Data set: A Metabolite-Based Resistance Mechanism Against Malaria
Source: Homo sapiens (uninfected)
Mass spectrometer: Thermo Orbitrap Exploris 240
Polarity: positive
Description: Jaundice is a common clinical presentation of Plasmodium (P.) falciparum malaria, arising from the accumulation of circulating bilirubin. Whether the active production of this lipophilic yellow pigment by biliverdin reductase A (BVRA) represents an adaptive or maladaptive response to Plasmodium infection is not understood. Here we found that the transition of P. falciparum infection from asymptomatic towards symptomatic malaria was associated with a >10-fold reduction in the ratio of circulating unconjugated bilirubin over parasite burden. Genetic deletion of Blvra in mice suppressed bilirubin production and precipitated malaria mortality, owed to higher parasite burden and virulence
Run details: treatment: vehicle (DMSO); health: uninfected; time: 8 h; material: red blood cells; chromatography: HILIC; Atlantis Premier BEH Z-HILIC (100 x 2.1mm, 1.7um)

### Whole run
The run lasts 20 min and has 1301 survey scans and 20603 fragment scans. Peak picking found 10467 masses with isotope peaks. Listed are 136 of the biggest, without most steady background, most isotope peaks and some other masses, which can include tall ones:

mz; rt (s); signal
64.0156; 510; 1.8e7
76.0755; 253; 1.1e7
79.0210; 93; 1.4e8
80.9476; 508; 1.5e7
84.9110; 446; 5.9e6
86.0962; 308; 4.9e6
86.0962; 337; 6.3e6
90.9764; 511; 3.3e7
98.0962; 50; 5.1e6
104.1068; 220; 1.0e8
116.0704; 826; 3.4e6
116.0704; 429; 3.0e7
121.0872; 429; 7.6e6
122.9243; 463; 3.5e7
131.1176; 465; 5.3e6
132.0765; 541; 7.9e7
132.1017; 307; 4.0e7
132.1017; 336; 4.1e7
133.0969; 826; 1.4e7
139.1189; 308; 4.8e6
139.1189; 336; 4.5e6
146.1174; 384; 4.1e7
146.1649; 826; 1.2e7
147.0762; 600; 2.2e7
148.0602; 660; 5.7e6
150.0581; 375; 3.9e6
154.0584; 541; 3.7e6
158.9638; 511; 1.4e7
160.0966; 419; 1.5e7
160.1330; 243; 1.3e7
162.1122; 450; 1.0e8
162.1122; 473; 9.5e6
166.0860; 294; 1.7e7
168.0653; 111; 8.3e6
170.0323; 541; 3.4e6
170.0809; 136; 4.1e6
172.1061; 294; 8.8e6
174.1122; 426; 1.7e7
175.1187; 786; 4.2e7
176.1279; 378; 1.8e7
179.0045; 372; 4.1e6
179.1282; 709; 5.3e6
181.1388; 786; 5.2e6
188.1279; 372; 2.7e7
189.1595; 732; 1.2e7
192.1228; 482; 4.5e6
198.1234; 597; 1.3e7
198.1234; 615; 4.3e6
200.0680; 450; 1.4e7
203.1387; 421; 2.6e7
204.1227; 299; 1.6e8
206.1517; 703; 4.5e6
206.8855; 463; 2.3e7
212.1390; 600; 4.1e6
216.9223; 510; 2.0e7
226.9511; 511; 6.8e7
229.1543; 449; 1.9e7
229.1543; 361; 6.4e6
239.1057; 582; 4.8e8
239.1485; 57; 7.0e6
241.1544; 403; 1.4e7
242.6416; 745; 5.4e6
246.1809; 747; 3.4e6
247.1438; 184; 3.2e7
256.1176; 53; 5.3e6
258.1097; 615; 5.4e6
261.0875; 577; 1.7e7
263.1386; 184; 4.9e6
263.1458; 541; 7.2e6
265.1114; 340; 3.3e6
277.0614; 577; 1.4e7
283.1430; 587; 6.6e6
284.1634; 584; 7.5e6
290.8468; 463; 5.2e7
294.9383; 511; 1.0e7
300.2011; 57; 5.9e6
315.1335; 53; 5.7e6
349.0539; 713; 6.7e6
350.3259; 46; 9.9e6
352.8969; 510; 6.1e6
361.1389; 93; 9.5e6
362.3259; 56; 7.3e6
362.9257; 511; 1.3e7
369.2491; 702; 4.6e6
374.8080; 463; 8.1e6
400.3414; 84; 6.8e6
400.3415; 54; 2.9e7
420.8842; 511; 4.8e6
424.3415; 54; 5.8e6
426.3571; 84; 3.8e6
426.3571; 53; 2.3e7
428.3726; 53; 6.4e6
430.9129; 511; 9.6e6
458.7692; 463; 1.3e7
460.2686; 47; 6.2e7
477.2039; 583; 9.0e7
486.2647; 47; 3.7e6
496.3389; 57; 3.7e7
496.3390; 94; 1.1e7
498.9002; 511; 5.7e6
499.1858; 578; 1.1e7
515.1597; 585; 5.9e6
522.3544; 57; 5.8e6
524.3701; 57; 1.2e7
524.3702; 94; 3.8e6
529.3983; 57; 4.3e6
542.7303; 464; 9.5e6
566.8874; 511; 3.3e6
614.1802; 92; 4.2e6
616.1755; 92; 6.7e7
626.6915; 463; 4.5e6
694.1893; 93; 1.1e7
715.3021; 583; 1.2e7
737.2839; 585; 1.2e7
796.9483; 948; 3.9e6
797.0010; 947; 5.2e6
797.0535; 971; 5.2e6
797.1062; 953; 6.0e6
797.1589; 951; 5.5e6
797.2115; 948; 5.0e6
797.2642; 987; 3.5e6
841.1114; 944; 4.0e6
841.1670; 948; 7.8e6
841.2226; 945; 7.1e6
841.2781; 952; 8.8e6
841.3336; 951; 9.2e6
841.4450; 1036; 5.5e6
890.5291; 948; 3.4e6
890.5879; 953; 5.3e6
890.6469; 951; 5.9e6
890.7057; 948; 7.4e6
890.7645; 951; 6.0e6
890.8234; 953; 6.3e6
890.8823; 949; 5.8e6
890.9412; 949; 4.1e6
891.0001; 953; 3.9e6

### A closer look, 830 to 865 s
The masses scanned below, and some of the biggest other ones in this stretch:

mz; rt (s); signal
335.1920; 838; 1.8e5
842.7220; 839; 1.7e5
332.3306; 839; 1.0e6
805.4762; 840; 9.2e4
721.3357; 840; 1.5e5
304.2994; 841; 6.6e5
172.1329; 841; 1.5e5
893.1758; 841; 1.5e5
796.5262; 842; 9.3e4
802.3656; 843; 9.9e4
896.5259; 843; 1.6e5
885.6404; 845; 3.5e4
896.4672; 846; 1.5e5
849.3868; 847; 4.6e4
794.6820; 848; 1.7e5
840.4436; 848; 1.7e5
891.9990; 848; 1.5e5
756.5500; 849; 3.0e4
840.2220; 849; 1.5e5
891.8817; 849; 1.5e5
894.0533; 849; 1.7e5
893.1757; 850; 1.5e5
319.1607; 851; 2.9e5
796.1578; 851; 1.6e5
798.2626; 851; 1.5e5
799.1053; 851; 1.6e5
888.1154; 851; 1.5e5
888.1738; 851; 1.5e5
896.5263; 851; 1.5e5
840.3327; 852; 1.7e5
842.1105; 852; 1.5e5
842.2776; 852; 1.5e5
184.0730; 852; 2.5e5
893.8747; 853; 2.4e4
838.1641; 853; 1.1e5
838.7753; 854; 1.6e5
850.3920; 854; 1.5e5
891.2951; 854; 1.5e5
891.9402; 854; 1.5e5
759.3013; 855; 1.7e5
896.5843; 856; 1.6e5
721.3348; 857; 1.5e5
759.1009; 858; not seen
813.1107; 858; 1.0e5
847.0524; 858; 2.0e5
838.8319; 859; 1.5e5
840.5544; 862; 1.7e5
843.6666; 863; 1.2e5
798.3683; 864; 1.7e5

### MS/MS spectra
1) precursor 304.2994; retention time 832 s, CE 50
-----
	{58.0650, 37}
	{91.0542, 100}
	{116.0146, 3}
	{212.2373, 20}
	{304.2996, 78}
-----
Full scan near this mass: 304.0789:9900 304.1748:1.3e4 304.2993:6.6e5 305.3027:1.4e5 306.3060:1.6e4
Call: Fragment formulas: 91.0542 C7H7+, 58.0650 C3H8N+. [M]+ of C21H38N: Benzododecinium, CCCCCCCCCCCC[N+](C)(C)Cc1ccccc1, or an isomer much like it. Confidence 0.97.

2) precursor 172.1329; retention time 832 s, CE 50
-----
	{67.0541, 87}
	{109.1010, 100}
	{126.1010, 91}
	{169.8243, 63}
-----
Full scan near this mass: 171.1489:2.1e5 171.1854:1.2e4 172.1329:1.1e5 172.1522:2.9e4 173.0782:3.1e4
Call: Fragment formulas: 109.1010 C8H13+, 67.0541 C5H7+. Ion formula C9H18NO2+; adduct and structure open. Confidence 0.99.

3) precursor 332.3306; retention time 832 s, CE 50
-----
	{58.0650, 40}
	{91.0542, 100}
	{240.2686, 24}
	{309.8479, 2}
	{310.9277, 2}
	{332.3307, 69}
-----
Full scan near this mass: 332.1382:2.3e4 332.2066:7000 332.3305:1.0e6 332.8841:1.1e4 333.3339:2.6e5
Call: Fragments: 91.0542 C7H7+, 58.0650 C3H8N+. Ion formula C23H42N+; adduct and structure open. Confidence 1.00.

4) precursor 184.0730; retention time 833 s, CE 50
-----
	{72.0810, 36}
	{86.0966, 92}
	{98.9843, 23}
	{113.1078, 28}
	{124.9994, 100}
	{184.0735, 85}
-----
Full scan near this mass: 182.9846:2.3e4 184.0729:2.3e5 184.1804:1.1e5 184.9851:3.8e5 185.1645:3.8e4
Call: Fragment formulas: 124.9994 C2H6O4P+, 86.0966 C5H12N+, 72.0810 C4H10N+. Phosphocholine, C[N+](C)(C)CCOP(=O)([O-])O; C5H15NO4P, [M]+. No standard was run. Confidence 0.95.
Candidates for C5H14NO4P [M]+, with the chance of each: Phosphocholine, C[N+](C)(C)CCOP(=O)([O-])O, p=95%; other, p=5%

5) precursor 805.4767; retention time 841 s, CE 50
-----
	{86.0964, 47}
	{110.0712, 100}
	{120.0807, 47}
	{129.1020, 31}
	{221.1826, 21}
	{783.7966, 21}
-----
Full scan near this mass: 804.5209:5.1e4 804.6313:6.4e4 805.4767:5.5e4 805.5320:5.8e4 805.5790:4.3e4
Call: Low-mass fragments fit 129.1020 C6H13N2O+, 120.0807 C8H10N+, 110.0712 C5H8N3+, 86.0964 C5H12N+. Often a marker: 120.0807 (phenylalanine immonium), 110.0712 (histidine immonium), 86.0964 (leucine or isoleucine immonium); isomers are possible. The spectrum may be mixed.

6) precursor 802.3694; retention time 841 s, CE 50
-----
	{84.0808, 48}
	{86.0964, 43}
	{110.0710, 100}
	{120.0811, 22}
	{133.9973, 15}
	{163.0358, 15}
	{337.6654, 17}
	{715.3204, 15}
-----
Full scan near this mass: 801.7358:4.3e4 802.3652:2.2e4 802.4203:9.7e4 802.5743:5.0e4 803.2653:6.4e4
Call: Low-mass fragments fit 120.0811 C8H10N+, 110.0710 C5H8N3+, 86.0964 C5H12N+, 84.0808 C5H10N+. Often a marker: 120.0811 (phenylalanine immonium), 110.0710 (histidine immonium), 86.0964 (leucine or isoleucine immonium); isomers are possible. The spectrum may be mixed.

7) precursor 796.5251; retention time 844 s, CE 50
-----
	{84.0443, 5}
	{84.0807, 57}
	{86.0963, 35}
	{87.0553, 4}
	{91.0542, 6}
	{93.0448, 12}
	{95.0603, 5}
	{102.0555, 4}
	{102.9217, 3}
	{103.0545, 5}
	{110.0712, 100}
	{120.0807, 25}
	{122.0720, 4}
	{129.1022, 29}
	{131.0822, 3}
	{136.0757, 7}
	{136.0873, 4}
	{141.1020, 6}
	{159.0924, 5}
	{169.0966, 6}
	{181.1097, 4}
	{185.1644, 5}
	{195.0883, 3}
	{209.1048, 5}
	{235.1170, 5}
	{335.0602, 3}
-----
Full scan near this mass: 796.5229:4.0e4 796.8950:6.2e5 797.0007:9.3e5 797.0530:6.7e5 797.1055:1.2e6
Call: Low-mass fragments fit 129.1022 C6H13N2O+, 120.0807 C8H10N+, 110.0712 C5H8N3+, 86.0963 C5H12N+, 84.0807 C5H10N+. Often a marker: 120.0807 (phenylalanine immonium), 110.0712 (histidine immonium), 86.0963 (leucine or isoleucine immonium); isomers are possible. The spectrum may be mixed.

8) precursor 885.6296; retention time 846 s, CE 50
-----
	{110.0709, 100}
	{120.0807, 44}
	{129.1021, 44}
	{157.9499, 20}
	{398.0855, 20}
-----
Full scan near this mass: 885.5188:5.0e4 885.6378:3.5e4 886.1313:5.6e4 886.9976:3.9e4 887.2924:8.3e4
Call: Low-mass fragments fit 129.1021 C6H13N2O+, 120.0807 C8H10N+, 110.0709 C5H8N3+. Often a marker: 120.0807 (phenylalanine immonium), 110.0709 (histidine immonium); isomers are possible. The spectrum may be mixed.

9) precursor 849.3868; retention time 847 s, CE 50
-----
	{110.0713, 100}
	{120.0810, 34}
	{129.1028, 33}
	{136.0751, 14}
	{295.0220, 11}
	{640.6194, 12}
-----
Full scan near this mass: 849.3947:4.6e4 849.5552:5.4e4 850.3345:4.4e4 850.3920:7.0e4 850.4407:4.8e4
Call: Low-mass fragments fit 120.0810 C8H10N+, 110.0713 C5H8N3+. Often a marker: 120.0810 (phenylalanine immonium), 110.0713 (histidine immonium); isomers are possible. The spectrum may be mixed.

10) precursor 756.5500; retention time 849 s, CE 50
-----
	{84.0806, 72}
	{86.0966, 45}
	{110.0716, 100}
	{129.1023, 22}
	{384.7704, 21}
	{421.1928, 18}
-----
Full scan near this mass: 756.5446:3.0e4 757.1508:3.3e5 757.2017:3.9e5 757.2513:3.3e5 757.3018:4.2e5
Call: Low-mass fragments fit 129.1023 C6H13N2O+, 110.0716 C5H8N3+, 86.0966 C5H12N+, 84.0806 C5H10N+. Often a marker: 110.0716 (histidine immonium), 86.0966 (leucine or isoleucine immonium), 84.0806 (lysine or pipecolate immonium); isomers are possible. The spectrum may be mixed.

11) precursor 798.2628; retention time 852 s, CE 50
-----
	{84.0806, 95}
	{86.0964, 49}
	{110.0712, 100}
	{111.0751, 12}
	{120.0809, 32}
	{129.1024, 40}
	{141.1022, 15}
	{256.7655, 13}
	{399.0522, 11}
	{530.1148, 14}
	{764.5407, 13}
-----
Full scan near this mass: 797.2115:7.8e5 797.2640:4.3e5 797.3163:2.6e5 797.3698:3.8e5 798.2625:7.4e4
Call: Low-mass fragments fit 129.1024 C6H13N2O+, 120.0809 C8H10N+, 110.0712 C5H8N3+, 86.0964 C5H12N+, 84.0806 C5H10N+. Often a marker: 120.0809 (phenylalanine immonium), 110.0712 (histidine immonium), 86.0964 (leucine or isoleucine immonium); isomers are possible. The spectrum may be mixed.

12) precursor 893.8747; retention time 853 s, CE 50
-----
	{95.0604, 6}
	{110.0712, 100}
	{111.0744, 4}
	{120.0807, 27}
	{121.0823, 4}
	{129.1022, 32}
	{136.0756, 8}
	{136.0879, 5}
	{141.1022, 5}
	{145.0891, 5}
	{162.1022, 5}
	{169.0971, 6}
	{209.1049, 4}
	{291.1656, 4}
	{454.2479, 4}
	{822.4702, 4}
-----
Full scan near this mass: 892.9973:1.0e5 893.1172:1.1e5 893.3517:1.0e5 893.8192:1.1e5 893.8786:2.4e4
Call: Low-mass fragments fit 136.0756 C8H10NO+, 129.1022 C6H13N2O+, 120.0807 C8H10N+, 110.0712 C5H8N3+, 95.0604 C5H7N2+. Often a marker: 120.0807 (phenylalanine immonium), 110.0712 (histidine immonium); isomers are possible. The spectrum may be mixed.

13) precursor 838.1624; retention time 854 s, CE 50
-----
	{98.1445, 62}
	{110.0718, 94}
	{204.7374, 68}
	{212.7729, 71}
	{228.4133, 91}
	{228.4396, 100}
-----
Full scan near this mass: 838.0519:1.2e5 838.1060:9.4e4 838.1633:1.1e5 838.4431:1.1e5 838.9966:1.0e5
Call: Best ion formula, uncertain: C25H43N7O17P3S+. A better scan would help confirm this. Much of the strong signal is not assigned to this ion. The spectrum may be mixed.

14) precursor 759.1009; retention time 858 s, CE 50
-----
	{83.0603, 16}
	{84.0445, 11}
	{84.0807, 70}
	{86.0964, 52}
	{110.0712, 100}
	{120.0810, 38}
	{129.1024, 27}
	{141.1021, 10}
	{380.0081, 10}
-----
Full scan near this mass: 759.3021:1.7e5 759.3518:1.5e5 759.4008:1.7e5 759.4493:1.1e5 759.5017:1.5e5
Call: Low-mass fragments fit 129.1024 C6H13N2O+, 120.0810 C8H10N+, 110.0712 C5H8N3+, 86.0964 C5H12N+, 84.0807 C5H10N+. Often a marker: 120.0810 (phenylalanine immonium), 110.0712 (histidine immonium), 86.0964 (leucine or isoleucine immonium); isomers are possible.

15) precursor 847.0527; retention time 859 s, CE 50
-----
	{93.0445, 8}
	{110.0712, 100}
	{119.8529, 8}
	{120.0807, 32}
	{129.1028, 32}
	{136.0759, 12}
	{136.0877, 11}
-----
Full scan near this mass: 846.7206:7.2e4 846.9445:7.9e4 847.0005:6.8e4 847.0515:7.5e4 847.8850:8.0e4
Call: Low-mass fragments fit 136.0759 C8H10NO+, 120.0807 C8H10N+, 110.0712 C5H8N3+, 93.0445 C5H5N2+. Often a marker: 120.0807 (phenylalanine immonium), 110.0712 (histidine immonium); isomers are possible. The spectrum may be mixed.

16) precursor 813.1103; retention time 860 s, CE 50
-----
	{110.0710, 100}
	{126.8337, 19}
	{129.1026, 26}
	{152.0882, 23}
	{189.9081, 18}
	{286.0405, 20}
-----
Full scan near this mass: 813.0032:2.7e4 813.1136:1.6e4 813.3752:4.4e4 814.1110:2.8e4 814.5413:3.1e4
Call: Low-mass fragments fit 129.1026 C6H13N2O+, 110.0710 C5H8N3+. Often a marker: 110.0710 (histidine immonium); isomers are possible. The spectrum may be mixed.

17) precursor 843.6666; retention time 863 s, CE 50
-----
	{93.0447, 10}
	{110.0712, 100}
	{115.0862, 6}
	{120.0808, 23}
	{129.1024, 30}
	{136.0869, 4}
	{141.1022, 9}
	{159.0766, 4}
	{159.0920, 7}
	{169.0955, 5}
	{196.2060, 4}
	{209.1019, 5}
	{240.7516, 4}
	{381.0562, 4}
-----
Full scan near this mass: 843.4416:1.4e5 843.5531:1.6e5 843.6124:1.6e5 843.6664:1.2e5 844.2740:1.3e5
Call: Low-mass fragments fit 141.1022 C7H13N2O+, 129.1024 C6H13N2O+, 120.0808 C8H10N+, 110.0712 C5H8N3+, 93.0447 C5H5N2+. Often a marker: 120.0808 (phenylalanine immonium), 110.0712 (histidine immonium); isomers are possible. The spectrum may be mixed.

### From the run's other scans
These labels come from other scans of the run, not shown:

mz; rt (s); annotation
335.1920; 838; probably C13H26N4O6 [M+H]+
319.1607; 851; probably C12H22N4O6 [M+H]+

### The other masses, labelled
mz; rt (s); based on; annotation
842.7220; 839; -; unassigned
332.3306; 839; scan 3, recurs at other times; C23H42N+ (perhaps background, or a peak's tail)
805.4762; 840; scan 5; unassigned
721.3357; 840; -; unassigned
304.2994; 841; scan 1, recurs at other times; Benzododecinium or an isomer, C21H38N [M]+, usually a lab contaminant (perhaps background, or a peak's tail)
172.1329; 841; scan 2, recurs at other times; C9H18NO2+ (perhaps background, or a peak's tail)
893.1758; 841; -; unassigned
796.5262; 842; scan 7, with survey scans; probably an isotope peak of 794.5245
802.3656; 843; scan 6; unassigned
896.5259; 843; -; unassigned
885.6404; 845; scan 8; unassigned
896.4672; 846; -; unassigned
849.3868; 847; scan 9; unassigned
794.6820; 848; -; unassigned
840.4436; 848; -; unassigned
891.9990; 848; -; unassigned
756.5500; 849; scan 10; unassigned
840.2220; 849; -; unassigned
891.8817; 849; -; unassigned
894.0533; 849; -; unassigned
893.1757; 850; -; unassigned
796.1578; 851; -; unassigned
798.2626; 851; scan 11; unassigned
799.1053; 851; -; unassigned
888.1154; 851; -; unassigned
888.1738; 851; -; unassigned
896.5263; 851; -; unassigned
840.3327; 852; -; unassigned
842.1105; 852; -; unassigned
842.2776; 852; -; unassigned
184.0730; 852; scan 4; Phosphocholine, C5H15NO4P [M]+
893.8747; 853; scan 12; unassigned
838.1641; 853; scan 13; tentatively C25H43N7O17P3S+ (the spectrum may be mixed)
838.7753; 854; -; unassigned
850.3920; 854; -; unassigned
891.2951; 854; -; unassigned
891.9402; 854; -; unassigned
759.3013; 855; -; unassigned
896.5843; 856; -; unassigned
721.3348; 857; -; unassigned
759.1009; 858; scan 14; unassigned
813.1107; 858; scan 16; unassigned
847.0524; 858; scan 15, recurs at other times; unassigned (perhaps background, or a peak's tail)
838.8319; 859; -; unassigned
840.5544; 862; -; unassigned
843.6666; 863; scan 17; unassigned
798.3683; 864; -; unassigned